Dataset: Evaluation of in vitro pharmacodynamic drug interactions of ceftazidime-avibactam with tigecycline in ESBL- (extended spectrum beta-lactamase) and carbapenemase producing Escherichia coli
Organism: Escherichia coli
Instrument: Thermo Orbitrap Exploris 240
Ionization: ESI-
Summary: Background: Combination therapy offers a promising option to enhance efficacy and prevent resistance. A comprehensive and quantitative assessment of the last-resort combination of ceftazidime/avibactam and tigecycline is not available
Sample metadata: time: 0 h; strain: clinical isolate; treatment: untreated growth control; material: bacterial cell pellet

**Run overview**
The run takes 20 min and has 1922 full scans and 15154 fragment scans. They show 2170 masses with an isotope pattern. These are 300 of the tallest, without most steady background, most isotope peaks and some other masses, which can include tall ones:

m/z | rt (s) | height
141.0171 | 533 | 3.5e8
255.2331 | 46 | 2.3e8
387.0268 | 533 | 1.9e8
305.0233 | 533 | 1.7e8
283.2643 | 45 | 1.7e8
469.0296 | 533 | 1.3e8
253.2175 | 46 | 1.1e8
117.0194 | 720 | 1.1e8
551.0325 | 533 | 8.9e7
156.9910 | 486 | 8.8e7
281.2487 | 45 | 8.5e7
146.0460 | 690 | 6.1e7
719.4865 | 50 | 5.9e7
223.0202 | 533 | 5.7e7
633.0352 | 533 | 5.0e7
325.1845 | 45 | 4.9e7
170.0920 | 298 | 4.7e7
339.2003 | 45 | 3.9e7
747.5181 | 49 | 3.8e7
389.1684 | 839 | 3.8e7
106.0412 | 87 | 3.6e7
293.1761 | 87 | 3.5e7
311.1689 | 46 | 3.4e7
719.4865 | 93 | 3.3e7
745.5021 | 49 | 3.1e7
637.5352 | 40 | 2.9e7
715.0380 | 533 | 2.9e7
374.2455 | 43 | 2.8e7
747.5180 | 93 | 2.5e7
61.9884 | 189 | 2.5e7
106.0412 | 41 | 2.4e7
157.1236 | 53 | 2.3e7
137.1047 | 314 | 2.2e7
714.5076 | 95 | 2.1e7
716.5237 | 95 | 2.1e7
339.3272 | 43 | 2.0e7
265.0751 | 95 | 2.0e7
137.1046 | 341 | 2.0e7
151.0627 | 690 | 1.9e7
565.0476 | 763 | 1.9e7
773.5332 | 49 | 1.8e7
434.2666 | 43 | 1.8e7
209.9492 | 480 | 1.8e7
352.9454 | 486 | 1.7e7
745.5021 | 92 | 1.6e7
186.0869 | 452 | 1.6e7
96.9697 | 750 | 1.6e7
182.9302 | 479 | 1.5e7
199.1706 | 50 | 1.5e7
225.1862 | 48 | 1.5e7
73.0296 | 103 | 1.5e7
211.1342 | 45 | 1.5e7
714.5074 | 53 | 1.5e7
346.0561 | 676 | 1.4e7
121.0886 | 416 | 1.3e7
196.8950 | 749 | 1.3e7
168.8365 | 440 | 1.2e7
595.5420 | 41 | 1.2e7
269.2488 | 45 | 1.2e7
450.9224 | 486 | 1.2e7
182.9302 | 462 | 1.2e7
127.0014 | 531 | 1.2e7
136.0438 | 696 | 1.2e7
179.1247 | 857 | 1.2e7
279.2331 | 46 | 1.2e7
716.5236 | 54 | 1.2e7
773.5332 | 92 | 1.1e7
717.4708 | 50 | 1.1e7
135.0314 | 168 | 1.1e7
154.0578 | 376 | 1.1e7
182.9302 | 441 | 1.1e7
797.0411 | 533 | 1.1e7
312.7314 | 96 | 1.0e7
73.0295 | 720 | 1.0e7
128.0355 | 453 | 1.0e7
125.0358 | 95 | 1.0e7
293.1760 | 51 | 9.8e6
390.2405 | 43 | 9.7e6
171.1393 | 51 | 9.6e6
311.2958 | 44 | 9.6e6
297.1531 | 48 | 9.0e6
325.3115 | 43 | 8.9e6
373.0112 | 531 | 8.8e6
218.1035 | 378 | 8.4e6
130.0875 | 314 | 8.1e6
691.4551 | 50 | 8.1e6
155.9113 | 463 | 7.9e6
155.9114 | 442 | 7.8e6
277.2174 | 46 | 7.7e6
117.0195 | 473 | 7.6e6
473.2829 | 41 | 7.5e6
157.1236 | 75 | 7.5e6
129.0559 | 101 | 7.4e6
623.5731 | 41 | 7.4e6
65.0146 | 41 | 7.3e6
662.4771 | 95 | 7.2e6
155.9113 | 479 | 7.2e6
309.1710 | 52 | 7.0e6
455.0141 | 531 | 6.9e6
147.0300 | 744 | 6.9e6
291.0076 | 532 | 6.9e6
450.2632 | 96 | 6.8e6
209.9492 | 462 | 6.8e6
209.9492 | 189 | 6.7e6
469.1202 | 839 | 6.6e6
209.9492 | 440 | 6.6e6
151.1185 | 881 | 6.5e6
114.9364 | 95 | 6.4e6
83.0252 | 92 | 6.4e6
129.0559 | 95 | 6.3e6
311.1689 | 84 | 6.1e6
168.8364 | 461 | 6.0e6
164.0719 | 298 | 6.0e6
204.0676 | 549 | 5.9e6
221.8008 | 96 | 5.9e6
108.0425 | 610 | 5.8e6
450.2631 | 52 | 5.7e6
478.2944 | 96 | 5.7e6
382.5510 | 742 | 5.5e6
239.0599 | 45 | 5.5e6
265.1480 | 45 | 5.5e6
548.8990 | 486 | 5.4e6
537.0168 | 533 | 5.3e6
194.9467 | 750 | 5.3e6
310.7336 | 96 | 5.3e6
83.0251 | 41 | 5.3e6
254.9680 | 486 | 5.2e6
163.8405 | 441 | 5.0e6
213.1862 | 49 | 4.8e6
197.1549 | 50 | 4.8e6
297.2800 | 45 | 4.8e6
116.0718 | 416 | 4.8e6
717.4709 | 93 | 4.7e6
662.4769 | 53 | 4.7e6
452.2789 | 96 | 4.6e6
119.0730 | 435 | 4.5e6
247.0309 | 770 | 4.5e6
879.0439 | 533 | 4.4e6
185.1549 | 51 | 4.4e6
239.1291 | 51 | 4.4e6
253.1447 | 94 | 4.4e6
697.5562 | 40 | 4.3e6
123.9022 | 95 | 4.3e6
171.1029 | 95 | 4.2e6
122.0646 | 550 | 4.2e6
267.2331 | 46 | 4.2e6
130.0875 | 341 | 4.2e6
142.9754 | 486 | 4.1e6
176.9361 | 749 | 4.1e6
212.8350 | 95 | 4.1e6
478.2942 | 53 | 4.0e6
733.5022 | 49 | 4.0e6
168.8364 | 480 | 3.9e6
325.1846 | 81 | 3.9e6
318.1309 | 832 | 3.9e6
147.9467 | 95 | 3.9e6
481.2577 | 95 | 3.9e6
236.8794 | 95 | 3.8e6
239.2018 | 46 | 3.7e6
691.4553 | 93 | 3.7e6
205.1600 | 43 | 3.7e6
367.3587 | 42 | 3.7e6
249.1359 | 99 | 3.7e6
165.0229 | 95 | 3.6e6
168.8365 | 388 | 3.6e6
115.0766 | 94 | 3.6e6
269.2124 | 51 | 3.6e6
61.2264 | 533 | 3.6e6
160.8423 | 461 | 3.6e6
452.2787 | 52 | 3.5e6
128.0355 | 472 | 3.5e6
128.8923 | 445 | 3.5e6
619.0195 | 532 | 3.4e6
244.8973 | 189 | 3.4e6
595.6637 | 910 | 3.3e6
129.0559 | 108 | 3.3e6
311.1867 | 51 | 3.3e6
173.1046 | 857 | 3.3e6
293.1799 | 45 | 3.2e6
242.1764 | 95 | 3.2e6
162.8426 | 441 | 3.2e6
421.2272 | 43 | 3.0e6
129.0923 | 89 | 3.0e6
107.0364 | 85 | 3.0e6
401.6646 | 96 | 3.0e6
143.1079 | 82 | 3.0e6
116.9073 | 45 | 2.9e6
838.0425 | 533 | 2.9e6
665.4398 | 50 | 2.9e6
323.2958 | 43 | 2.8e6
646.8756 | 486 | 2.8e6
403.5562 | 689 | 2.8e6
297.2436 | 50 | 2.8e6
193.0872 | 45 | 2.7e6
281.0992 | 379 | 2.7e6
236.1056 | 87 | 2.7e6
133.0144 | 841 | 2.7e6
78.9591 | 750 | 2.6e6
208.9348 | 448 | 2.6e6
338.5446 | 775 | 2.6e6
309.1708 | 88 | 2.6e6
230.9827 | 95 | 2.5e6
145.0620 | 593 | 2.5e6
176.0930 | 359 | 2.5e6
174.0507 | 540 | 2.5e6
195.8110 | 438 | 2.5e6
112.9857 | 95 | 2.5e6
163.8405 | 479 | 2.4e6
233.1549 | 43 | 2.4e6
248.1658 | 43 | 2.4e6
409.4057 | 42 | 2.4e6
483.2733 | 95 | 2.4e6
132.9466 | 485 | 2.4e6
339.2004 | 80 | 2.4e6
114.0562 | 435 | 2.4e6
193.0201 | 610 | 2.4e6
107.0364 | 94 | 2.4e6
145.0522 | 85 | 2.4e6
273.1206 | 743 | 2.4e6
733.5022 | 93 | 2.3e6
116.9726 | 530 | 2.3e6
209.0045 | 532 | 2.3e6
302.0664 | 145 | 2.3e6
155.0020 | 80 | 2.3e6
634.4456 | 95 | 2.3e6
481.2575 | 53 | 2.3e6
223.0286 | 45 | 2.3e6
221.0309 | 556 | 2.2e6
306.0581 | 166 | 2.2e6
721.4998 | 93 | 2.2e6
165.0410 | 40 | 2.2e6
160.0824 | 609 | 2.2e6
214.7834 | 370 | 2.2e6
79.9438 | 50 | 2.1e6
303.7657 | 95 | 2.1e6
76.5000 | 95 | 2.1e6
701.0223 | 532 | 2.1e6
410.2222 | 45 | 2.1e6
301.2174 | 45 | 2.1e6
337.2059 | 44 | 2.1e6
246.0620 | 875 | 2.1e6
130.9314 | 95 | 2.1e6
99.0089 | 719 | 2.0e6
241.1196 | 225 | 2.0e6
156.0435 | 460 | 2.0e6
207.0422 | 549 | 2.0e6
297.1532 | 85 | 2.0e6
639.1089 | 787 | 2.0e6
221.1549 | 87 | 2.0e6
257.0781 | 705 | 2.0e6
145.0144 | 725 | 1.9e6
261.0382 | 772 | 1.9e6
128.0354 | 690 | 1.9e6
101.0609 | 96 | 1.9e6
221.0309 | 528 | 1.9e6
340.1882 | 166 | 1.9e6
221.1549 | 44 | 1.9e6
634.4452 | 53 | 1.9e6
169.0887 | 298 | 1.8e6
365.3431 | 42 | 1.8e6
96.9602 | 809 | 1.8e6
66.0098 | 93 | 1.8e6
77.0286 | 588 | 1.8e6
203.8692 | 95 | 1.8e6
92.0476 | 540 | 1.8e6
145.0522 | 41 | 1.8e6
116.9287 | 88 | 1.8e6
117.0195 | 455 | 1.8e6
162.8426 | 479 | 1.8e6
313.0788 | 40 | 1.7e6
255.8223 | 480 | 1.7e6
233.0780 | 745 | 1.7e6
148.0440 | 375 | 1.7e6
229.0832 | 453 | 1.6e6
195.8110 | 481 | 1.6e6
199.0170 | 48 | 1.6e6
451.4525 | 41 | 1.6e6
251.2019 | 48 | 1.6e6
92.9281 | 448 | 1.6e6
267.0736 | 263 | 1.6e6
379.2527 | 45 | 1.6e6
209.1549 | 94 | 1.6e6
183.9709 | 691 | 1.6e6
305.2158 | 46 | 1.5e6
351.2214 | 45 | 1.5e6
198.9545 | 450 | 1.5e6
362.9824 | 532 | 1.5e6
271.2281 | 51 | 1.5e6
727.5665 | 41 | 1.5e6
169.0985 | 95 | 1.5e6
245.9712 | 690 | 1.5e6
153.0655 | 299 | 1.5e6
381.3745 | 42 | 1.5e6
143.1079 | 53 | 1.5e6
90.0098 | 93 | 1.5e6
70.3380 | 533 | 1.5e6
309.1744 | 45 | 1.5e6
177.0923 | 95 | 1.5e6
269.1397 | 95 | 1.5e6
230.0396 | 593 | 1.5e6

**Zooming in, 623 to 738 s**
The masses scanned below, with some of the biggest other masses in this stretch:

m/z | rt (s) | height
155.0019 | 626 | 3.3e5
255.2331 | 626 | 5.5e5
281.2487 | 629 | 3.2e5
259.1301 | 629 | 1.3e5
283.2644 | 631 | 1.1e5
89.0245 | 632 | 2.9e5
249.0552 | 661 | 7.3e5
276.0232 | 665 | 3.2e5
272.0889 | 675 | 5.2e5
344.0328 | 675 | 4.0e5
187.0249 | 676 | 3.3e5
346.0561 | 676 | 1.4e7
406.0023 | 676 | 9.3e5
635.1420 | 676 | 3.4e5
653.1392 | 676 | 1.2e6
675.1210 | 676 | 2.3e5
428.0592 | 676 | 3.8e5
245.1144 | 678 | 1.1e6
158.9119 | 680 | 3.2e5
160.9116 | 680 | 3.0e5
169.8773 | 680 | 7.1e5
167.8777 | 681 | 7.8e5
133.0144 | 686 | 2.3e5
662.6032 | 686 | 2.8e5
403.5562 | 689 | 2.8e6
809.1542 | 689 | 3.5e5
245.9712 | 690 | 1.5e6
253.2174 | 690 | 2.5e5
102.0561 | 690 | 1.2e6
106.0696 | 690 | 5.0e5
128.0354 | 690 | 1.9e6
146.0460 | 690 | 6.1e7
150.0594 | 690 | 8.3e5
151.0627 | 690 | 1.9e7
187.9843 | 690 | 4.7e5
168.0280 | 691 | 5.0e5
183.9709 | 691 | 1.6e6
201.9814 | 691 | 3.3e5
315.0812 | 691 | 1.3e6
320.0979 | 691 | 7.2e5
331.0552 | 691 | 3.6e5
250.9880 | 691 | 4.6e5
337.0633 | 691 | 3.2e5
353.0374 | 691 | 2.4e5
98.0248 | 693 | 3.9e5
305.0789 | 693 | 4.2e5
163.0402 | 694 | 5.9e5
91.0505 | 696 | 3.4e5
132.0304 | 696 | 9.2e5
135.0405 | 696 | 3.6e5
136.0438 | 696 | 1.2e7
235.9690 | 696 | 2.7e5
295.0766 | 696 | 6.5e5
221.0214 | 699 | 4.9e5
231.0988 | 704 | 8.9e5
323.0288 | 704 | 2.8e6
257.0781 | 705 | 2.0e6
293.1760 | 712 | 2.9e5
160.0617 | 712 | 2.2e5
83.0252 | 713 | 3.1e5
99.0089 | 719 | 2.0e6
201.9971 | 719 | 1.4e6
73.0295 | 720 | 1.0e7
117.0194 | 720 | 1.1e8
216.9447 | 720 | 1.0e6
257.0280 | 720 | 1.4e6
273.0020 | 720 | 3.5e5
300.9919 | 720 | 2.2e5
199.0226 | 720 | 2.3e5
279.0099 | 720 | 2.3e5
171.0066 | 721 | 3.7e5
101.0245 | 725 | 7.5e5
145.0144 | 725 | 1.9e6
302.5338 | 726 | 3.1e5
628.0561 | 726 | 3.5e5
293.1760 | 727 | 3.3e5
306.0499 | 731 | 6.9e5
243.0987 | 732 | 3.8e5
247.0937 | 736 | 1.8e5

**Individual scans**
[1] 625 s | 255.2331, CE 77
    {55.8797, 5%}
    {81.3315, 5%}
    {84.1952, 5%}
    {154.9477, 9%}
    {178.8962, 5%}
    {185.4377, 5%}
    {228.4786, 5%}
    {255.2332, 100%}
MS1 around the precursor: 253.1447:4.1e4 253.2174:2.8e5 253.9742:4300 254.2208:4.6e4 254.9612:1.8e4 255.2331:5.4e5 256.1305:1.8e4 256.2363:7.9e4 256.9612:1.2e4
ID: Composition C16H31O2-; not identified further. This scan alone may not settle the call.

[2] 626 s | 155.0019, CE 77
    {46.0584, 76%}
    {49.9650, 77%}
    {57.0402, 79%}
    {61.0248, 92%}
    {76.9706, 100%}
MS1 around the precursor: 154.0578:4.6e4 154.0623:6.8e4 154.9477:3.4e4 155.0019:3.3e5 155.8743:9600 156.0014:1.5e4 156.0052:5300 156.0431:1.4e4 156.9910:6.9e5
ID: Best ion formula, uncertain: C3H7O5S-. This scan alone may not settle the call.

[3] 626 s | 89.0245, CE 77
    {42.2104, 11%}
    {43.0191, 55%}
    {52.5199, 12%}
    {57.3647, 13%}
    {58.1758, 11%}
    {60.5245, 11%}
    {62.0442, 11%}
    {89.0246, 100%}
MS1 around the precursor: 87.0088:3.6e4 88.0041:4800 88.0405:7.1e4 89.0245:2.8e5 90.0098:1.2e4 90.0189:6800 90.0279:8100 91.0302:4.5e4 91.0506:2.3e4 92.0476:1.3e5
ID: Composition C3H5O3-; not identified further. This scan alone may not settle the call.

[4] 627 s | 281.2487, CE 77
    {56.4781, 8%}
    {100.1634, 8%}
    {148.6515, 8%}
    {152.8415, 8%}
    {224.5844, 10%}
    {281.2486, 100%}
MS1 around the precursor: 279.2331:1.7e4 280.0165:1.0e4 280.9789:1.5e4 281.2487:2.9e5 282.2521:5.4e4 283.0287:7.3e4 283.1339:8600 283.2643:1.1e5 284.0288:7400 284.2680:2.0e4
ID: Composition C18H33O2-; not identified further. This scan alone may not settle the call.

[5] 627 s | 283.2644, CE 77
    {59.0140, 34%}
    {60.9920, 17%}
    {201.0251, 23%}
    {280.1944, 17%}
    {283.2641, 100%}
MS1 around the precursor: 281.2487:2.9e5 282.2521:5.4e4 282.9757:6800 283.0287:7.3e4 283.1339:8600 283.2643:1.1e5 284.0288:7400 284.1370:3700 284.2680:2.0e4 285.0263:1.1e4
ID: Likely formula C18H36O2 ([M-H]-, ion C18H35O2-).

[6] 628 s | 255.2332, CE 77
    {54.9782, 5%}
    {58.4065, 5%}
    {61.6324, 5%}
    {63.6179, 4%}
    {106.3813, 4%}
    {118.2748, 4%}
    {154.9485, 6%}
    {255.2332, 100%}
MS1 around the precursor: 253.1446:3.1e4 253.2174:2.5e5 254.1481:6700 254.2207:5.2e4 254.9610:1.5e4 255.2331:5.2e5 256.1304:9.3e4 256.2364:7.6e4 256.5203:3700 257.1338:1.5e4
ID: Composition C16H31O2-; not identified further. This scan alone may not settle the call.

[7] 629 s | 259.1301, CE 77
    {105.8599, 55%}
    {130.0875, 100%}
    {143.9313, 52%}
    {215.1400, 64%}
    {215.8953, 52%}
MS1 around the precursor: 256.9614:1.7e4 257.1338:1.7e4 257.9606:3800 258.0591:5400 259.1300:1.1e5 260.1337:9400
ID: Best ion formula, uncertain: C11H19N2O5-. Confidence 0.88. Likely class: Carboxylic acids and derivatives.
Annotated peaks: 130.0875 = C6H12NO2-; 215.1400 = C10H19N2O3-
Possible structures for C11H20N2O5 [M-H]- (probability): gamma-Glutamylleucine, CC(C)CC(NC(=O)CCC(N)C(=O)O)C(=O)O: 6%; gamma-Glu-Ile, CCC(C)C(NC(=O)CCC(N)C(=O)O)C(=O)O: 5%; CC(C)CC(NC(=O)CNC(=O)C(C)O)C(=O)O (in silico): 3%; something else: 86%

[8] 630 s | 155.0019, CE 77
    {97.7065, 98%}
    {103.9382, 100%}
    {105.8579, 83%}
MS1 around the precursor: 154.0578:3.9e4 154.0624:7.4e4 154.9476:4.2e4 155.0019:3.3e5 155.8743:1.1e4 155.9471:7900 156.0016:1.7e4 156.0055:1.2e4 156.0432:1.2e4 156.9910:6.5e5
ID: Best ion formula, uncertain: C3H7O5S-. This scan alone may not settle the call.

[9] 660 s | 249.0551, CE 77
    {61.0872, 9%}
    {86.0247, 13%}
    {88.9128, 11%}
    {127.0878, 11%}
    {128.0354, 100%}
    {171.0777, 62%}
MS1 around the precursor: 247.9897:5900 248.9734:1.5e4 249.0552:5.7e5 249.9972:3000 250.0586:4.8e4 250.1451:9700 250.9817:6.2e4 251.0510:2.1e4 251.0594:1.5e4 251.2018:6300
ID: Best structure, with high confidence: gamma-Glutamylcysteine, NC(CCC(=O)NC(CS)C(=O)O)C(=O)O (C8H14N2O5S, [M-H]-). Confidence 0.91. Likely class: Carboxylic acids and derivatives.
Annotated peaks: 86.0247 = C3H4NO2-; 127.0878 = C6H11N2O-; 128.0354 = C5H6NO3- (*C(=O)CCC(N)C(=O)O); 171.0777 = C7H11N2O3-
Possible structures for C8H14N2O5S [M-H]- (probability): gamma-Glutamylcysteine, NC(CCC(=O)NC(CS)C(=O)O)C(=O)O: 91%; something else: 9%

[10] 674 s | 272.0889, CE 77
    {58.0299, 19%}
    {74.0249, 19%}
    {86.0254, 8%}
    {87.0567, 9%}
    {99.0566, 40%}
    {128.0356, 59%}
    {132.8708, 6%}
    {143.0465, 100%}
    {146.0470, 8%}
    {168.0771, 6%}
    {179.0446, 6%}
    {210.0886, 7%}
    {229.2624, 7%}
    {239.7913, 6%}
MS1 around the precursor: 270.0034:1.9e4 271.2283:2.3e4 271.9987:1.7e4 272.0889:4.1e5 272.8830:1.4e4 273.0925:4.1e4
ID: Composition C10H14N3O6-; not identified further. Confidence 1.00. Likely class: Carboxylic acids and derivatives.
Annotated peaks: 58.0299 = C2H4NO-; 74.0249 = C2H4NO2-; 86.0254 = C3H4NO2-; 87.0567 = C3H7N2O-; 99.0566 = C4H7N2O-; 128.0356 = C5H6NO3-; 143.0465 = C5H7N2O3-; 146.0470 = C5H8NO4-; 168.0771 = C7H10N3O2-; 210.0886 = C9H12N3O3-

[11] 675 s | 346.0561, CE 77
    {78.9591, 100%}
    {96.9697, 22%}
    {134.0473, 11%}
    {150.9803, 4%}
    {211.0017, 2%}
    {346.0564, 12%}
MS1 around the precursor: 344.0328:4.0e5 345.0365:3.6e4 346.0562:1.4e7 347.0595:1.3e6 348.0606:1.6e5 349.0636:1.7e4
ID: Neutral formula C10H14N5O7P ([M-H]-); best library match adenosine 5'-monophosphate, SMILES Nc1ncnc2c1ncn2C1OC(COP(=O)(O)O)C(O)C1O. The isomer 3'-AMP (Nc1ncnc2c1ncn2C1OC(CO)C(OP(=O)(O)O)C1O) fits about as well.
Annotated peaks: 78.9591 = O3P-; 96.9697 = H2O4P-; 134.0473 = C5H4N5-; 150.9803 = C3H4O5P-; 211.0017 = C5H8O7P-; 346.0564 = C10H13N5O7P- (precursor)

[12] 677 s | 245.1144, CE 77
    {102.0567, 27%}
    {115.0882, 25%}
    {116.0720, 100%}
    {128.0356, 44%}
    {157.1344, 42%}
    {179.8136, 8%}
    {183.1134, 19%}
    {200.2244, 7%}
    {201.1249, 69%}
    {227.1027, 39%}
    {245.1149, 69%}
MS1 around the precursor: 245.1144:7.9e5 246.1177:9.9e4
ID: Val-Glu, C10H18N2O5, [M-H]-, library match (level 2). SMILES CC(C)C(N)C(=O)NC(CCC(=O)O)C(=O)O. Belongs to Carboxylic acids and derivatives.
Annotated peaks: 102.0567 = C4H8NO2-; 115.0882 = C5H11N2O- (*NC(=O)C(N)C(C)C); 116.0720 = C5H10NO2-; 128.0356 = C5H6NO3-; 157.1344 = C8H17N2O-; 183.1134 = C9H15N2O2-; 201.1249 = C9H17N2O3-; 245.1149 = C10H17N2O5- (precursor)

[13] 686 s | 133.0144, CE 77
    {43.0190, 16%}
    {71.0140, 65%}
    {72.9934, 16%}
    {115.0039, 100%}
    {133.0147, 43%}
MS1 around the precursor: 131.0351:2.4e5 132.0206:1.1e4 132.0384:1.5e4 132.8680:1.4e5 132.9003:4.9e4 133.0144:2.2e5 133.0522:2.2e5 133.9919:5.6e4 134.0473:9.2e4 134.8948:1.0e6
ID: Composition C4H5O5-; not identified further. Confidence 1.00.
Annotated peaks: 43.0190 = C2H3O-; 71.0140 = C3H3O2-; 72.9934 = C2HO3-; 115.0039 = C4H3O4-; 133.0147 = C4H5O5- (precursor)

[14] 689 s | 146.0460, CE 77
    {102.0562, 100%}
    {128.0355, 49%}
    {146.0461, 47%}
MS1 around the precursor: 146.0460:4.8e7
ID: Best structure, with high confidence: glutamic acid, NC(CCC(=O)O)C(=O)O (C5H9NO4, [M-H]-). Confidence 0.96. Likely class: Carboxylic acids and derivatives.
Annotated peaks: 102.0562 = C4H8NO2-; 128.0355 = C5H6NO3-; 146.0461 = C5H8NO4- (precursor)
Possible structures for C5H9NO4 [M-H]- (probability): glutamic acid, NC(CCC(=O)O)C(=O)O: 96%; something else: 4%

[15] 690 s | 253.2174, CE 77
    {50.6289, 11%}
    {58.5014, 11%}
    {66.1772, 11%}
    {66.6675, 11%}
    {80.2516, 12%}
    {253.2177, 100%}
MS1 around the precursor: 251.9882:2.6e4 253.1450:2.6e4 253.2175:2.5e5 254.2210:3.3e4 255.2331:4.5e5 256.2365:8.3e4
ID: Composition C16H29O2-; not identified further. This scan alone may not settle the call.

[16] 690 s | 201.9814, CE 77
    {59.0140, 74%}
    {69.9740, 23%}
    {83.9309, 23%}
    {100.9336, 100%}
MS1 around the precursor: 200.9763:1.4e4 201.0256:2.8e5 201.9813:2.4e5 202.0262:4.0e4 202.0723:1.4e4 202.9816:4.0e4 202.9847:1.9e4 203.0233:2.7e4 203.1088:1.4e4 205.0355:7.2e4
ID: Reads as inorganic or metal-containing ion. Confidence 0.80.

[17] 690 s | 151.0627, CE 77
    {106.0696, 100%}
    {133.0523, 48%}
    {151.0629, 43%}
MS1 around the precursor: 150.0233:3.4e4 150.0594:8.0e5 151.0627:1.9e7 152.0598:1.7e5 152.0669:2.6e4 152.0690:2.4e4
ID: Best ion formula, uncertain: C6H7N4O-. This scan alone may not settle the call. Some main peaks are unassigned, so the spectrum may be mixed.

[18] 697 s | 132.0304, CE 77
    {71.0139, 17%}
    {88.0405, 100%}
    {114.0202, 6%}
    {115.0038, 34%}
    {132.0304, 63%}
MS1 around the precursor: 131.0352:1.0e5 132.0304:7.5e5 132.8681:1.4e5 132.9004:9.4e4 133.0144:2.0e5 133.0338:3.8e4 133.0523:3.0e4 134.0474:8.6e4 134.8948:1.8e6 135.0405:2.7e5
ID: Best structure, with high confidence: Aspartic acid, NC(CC(=O)O)C(=O)O (C4H7NO4, [M-H]-). Confidence 0.97. Likely class: Carboxylic acids and derivatives.
Annotated peaks: 71.0139 = C3H3O2-; 88.0405 = C3H6NO2-; 114.0202 = C4H4NO3-; 115.0038 = C4H3O4-; 132.0304 = C4H6NO4- (precursor)
Possible structures for C4H7NO4 [M-H]- (probability): Aspartic acid, NC(CC(=O)O)C(=O)O: 97%; something else: 3%

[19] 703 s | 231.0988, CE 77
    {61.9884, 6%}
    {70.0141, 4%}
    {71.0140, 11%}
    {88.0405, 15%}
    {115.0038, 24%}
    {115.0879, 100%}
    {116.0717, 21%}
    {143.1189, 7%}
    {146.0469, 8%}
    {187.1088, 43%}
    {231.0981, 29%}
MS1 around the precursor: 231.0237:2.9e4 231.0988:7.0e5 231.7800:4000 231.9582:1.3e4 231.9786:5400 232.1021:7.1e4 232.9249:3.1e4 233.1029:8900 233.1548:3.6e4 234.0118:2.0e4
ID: Composition C9H15N2O5-; not identified further. Confidence 1.00. Likely class: Carboxylic acids and derivatives.
Annotated peaks: 71.0140 = C3H3O2-; 88.0405 = C3H6NO2-; 115.0038 = C4H3O4-; 115.0879 = C5H11N2O-; 116.0717 = C5H10NO2-; 143.1189 = C7H15N2O-; 146.0469 = C5H8NO4-; 187.1088 = C8H15N2O3-; 231.0981 = C9H15N2O5- (precursor)

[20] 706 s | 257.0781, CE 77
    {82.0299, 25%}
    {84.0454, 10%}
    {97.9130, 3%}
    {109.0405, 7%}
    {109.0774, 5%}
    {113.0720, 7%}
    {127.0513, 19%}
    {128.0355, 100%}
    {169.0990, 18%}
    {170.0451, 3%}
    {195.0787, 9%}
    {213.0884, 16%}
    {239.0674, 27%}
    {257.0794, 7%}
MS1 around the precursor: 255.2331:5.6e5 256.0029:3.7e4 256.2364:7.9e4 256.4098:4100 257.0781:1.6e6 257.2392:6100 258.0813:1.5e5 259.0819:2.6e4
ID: Composition C10H13N2O6-; not identified further. Confidence 1.00. Likely class: Carboxylic acids and derivatives.
Annotated peaks: 82.0299 = C4H4NO-; 84.0454 = C4H6NO-; 109.0405 = C5H5N2O-; 109.0774 = C6H9N2-; 113.0720 = C5H9N2O-; 127.0513 = C5H7N2O2-; 128.0355 = C5H6NO3-; 169.0990 = C8H13N2O2-; 213.0884 = C9H13N2O4-; 239.0674 = C10H11N2O5-; 257.0794 = C10H13N2O6- (precursor)

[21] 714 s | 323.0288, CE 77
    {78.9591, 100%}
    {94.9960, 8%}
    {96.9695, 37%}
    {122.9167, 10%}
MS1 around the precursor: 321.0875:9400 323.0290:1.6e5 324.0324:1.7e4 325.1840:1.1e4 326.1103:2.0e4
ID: Likely formula C9H13N2O9P ([M-H]-, ion C9H12N2O9P-). Confidence 0.93.
Annotated peaks: 78.9591 = O3P-; 96.9695 = H2O4P-
Possible structures for C9H13N2O9P [M-H]- (probability): Uridine monophosphate, O=c1nc(O)ccn1C1OC(COP(=O)(O)O)C(O)C1O: 11%; pseudouridine 5'-phosphate, O=c1[nH]cc(C2OC(COP(=O)(O)O)C(O)C2O)c(=O)[nH]1: 9%; something else: 80%

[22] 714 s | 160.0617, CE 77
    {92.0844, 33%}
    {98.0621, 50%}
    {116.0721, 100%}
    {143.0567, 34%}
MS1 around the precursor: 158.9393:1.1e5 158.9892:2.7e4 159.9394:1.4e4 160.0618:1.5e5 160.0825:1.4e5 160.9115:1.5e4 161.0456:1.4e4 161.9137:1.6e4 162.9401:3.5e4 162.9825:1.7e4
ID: Composition C6H10NO4-; not identified further. Confidence 1.00.
Annotated peaks: 98.0621 = C5H8NO-; 116.0721 = C5H10NO2-

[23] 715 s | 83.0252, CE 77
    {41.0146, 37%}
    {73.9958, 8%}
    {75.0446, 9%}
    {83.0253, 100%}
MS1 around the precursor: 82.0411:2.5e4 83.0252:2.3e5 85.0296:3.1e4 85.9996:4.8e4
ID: Composition C3H3N2O-; not identified further. Confidence 1.00.
Possible structures for C3H4N2O [M-H]- (probability): 1,3-Dihydroimidazol-2-one, O=c1[nH]cc[nH]1: 26%; Cyanoacetamide, N#CCC(N)=O: 6%; 4H-1,3-oxazol-5-imine, N=C1CN=CO1: 5%; something else: 63%

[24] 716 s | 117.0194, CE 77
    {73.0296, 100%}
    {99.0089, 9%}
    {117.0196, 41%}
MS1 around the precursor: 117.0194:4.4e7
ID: Likely formula C4H6O4 ([M-H]-, ion C4H5O4-). Confidence 0.99.
Annotated peaks: 73.0296 = C3H5O2-; 99.0089 = C4H3O3-; 117.0196 = C4H5O4- (precursor)
Possible structures for C4H6O4 [M-H]- (probability): Succinic acid, O=C(O)CCC(=O)O: 36%; something else: 64%

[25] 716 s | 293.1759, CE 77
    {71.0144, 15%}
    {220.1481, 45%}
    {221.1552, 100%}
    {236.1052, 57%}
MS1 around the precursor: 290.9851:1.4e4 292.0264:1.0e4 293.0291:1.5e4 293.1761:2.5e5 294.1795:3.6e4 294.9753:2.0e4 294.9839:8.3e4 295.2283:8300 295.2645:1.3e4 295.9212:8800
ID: Likely formula C17H26O4 ([M-H]-, ion C17H25O4-). Confidence 0.98.
Annotated peaks: 71.0144 = C3H3O2-; 220.1481 = C14H20O2-•; 221.1552 = C14H21O2-; 236.1052 = C13H16O4-•
Possible structures for C17H26O4 [M-H]- (probability): CC(C)(C)C1=CC(O)(CCC(=O)O)C=C(C(C)(C)C)C1=O: 37%; CCOC(=O)C1=CC(O)(C(C)(C)C)C(=O)C(C(C)(C)C)=C1: 4%; (3,5-ditert-butyl-4-hydroxyphenyl) 3-hydroxypropanoate, CC(C)(C)c1cc(OC(=O)CCO)cc(C(C)(C)C)c1O: 4%; something else: 55%

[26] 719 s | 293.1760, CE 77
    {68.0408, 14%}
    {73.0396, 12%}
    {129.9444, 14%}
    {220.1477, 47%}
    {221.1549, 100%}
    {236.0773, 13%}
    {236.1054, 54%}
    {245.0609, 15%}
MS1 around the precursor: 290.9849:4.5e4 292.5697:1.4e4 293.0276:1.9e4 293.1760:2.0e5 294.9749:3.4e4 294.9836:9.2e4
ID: Likely formula C17H26O4 ([M-H]-, ion C17H25O4-). Confidence 0.93.
Annotated peaks: 220.1477 = C14H20O2-•; 221.1549 = C14H21O2-; 236.1054 = C13H16O4-•
Possible structures for C17H26O4 [M-H]- (probability): CC(C)(C)C1=CC(O)(CCC(=O)O)C=C(C(C)(C)C)C1=O: 11%; (3,5-ditert-butyl-4-hydroxyphenyl) 3-hydroxypropanoate, CC(C)(C)c1cc(OC(=O)CCO)cc(C(C)(C)C)c1O: 8%; something else: 81%

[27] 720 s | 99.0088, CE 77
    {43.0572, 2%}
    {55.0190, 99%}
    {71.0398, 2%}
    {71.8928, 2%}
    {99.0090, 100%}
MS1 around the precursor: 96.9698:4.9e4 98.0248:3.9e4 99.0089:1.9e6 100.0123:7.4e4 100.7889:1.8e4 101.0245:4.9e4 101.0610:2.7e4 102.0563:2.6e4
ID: Likely formula C4H4O3 ([M-H]-, ion C4H3O3-). Confidence 0.96.
Annotated peaks: 55.0190 = C3H3O-; 99.0090 = C4H3O3- (precursor)
Possible structures for C4H4O3 [M-H]- (probability): Succinic anhydride, O=C1CCC(=O)O1: 8%; O=C(O)C1=CC1O (in silico): 3%; something else: 89%

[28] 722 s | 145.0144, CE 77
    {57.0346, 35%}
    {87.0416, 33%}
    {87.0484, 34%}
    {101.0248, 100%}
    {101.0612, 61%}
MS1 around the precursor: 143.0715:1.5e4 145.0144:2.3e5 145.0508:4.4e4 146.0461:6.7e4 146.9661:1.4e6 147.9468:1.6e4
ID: Composition C5H5O5-; not identified further. Confidence 1.00.
Annotated peaks: 57.0346 = C3H5O-; 101.0248 = C4H5O3-

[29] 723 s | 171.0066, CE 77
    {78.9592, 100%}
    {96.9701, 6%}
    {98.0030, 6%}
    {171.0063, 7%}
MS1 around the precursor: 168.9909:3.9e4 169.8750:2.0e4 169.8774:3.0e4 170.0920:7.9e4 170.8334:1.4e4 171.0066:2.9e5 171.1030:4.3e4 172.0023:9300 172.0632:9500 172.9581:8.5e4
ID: Likely formula C3H9O6P ([M-H]-, ion C3H8O6P-). Confidence 0.97.
Annotated peaks: 78.9592 = O3P-; 96.9701 = H2O4P-; 171.0063 = C3H8O6P- (precursor)
Possible structures for C3H9O6P [M-H]- (probability): Glycerol 3-phosphate, O=P(O)(O)OCC(O)CO: 41%; Glycerol 2-phosphate, O=P(O)(O)OC(CO)CO: 13%; 1,1-dihydroxypropan-2-yl dihydrogen phosphate, CC(OP(=O)(O)O)C(O)O: 10%; 1-hydroperoxypropan-2-yl dihydrogen phosphate, CC(COO)OP(=O)(O)O: 3%; something else: 33%

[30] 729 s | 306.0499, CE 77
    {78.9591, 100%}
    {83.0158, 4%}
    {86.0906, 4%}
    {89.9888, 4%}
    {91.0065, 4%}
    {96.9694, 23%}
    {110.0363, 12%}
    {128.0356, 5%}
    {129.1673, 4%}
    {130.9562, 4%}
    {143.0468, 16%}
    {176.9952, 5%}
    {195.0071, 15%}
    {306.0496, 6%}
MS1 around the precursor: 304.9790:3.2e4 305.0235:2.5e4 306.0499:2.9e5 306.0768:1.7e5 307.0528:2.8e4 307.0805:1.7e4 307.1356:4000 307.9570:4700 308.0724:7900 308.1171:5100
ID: Putatively 2'-deoxycytidine 5'-monophosphate (C9H14N3O7P, [M-H]-): O=P(O)(O)OCC1OC(n2ccc(N)nc2=O)CC1O.
Annotated peaks: 78.9591 = O3P- metaphosphate; 96.9694 = H2O4P- dihydrogen phosphate; 110.0363 = C4H4N3O- (*n1ccc(N)nc1=O); 176.9952 = C5H6O5P-; 195.0071 = C5H8O6P- (*C1CC(O)C(COP(=O)(O)O)O1); 306.0496 = C9H13N3O7P- (precursor)

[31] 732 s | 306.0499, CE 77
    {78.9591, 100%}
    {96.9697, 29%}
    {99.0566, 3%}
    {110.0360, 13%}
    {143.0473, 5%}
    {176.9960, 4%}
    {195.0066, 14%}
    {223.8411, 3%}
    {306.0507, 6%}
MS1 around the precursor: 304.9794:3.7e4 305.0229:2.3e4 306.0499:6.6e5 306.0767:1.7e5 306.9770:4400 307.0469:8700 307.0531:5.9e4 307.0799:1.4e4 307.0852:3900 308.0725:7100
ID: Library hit: 2'-deoxycytidine 5'-monophosphate; C9H14N3O7P; [M-H]-; Nc1ccn(C2CC(O)C(COP(=O)(O)O)O2)c(=O)n1. Compound class: Nucleosides, nucleotides, and analogues / Pyrimidine nucleotides.
Annotated peaks: 78.9591 = O3P- metaphosphate; 96.9697 = H2O4P- dihydrogen phosphate; 110.0360 = C4H4N3O- (*n1ccc(N)nc1=O); 176.9960 = C5H6O5P-; 195.0066 = C5H8O6P- (*C1CC(O)C(COP(=O)(O)O)O1); 306.0507 = C9H13N3O7P- (precursor)

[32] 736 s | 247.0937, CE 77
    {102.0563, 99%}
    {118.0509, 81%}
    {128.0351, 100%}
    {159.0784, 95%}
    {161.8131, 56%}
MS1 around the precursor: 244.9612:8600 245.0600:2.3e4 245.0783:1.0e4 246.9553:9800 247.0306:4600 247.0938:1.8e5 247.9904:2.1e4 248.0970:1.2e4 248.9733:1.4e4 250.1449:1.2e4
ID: Composition C9H15N2O6-; not identified further. Confidence 1.00. Likely class: Carboxylic acids and derivatives.
Annotated peaks: 102.0563 = C4H8NO2-; 118.0509 = C4H8NO3-; 128.0351 = C5H6NO3-; 159.0784 = C6H11N2O3-

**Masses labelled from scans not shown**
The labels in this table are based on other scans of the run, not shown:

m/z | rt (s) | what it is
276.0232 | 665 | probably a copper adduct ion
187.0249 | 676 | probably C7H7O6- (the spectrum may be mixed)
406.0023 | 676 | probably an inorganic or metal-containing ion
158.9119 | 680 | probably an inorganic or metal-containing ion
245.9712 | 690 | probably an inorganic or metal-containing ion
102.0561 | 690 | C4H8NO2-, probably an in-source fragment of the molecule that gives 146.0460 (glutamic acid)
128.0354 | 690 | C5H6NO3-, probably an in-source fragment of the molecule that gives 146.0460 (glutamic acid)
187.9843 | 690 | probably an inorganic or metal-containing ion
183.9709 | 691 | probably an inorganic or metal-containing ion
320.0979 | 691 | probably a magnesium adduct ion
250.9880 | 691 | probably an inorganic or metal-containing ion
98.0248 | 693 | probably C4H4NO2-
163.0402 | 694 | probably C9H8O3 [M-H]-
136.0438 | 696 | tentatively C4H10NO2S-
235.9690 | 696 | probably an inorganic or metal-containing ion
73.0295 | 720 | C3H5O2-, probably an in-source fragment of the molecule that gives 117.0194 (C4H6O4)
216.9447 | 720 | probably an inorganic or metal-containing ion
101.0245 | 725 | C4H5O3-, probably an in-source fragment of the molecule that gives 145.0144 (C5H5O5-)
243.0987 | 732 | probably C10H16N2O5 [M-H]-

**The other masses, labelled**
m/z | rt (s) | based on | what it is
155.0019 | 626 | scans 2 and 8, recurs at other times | tentatively C3H7O5S- (perhaps background, or a peak's tail)
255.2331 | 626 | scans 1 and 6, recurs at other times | probably C16H31O2- (perhaps background, or a peak's tail)
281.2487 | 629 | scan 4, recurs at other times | probably C18H33O2- (perhaps background, or a peak's tail)
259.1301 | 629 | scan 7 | tentatively C11H19N2O5-
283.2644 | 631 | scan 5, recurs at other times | probably C18H36O2 [M-H]- (perhaps background, or a peak's tail)
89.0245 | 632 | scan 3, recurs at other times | probably C3H5O3- (perhaps background, or a peak's tail)
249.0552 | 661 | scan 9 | gamma-Glutamylcysteine, C8H14N2O5S [M-H]-
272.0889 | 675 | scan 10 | C10H14N3O6-
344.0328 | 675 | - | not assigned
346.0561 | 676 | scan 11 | putatively adenosine 5'-monophosphate or an isomer, C10H14N5O7P [M-H]-
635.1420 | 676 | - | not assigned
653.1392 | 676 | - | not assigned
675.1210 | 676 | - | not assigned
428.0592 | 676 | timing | probably [M-H+CH3COONa]- of the molecule that gives 346.0561 (putatively adenosine 5'-monophosphate or an isomer)
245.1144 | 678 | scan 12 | putatively Val-Glu, C10H18N2O5 [M-H]-
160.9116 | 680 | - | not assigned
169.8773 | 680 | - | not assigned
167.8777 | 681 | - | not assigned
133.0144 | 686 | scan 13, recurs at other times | C4H5O5- (perhaps background, or a peak's tail)
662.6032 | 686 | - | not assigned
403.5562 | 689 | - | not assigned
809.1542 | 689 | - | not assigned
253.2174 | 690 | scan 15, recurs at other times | probably C16H29O2- (perhaps background, or a peak's tail)
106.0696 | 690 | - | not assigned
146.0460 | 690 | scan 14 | glutamic acid, C5H9NO4 [M-H]-
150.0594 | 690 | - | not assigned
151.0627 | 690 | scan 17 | tentatively C6H7N4O- (the spectrum may be mixed)
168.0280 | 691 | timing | probably [M+Na-2H]- of the molecule that gives 146.0460 (glutamic acid)
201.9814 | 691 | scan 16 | probably an inorganic or metal-containing ion
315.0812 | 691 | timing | probably [2M+Na-2H]- of the molecule that gives 146.0460 (glutamic acid)
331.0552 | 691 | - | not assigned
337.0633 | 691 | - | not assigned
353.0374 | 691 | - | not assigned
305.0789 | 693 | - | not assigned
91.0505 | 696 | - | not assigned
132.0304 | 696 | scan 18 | Aspartic acid, C4H7NO4 [M-H]-
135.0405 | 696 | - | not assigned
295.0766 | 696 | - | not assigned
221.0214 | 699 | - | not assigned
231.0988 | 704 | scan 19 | C9H15N2O5-
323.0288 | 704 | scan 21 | probably C9H13N2O9P [M-H]-
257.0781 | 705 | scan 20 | C10H13N2O6-
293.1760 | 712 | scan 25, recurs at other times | probably C17H26O4 [M-H]- (perhaps background, or a peak's tail)
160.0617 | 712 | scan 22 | C6H10NO4-
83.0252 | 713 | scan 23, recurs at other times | C3H3N2O- (perhaps background, or a peak's tail)
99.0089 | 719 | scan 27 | probably C4H4O3 [M-H]-
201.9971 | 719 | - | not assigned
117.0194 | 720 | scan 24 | probably C4H6O4 [M-H]-
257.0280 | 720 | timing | probably [2M+Na-2H]- of the molecule that gives 117.0194 (C4H6O4)
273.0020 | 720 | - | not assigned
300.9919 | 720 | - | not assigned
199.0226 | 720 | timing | probably [M-H+CH3COONa]- of the molecule that gives 117.0194 (C4H6O4)
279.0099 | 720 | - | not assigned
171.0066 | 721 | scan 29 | probably C3H9O6P [M-H]-
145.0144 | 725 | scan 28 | C5H5O5-
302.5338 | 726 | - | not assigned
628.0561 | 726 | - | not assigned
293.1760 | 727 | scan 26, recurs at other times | probably C17H26O4 [M-H]- (perhaps background, or a peak's tail)
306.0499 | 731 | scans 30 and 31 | putatively 2'-deoxycytidine 5'-monophosphate, C9H14N3O7P [M-H]-
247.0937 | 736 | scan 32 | C9H15N2O6-

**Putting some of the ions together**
- At 676 s, 2 masses probably come from one molecule, putatively adenosine 5'-monophosphate or an isomer (C10H14N5O7P): 346.0561 [M-H]- and 428.0592 [M-H+CH3COONa]-.
- At 690 s, 5 masses probably come from one molecule, glutamic acid (C5H9NO4): 146.0460 [M-H]-, 168.0280 [M+Na-2H]-, 315.0812 [2M+Na-2H]-, 102.0561 fragment and 128.0354 fragment.
- At 720 s, 4 masses probably come from one molecule, C4H6O4: 117.0194 [M-H]-, 199.0226 [M-H+CH3COONa]-, 257.0280 [2M+Na-2H]- and 73.0295 fragment.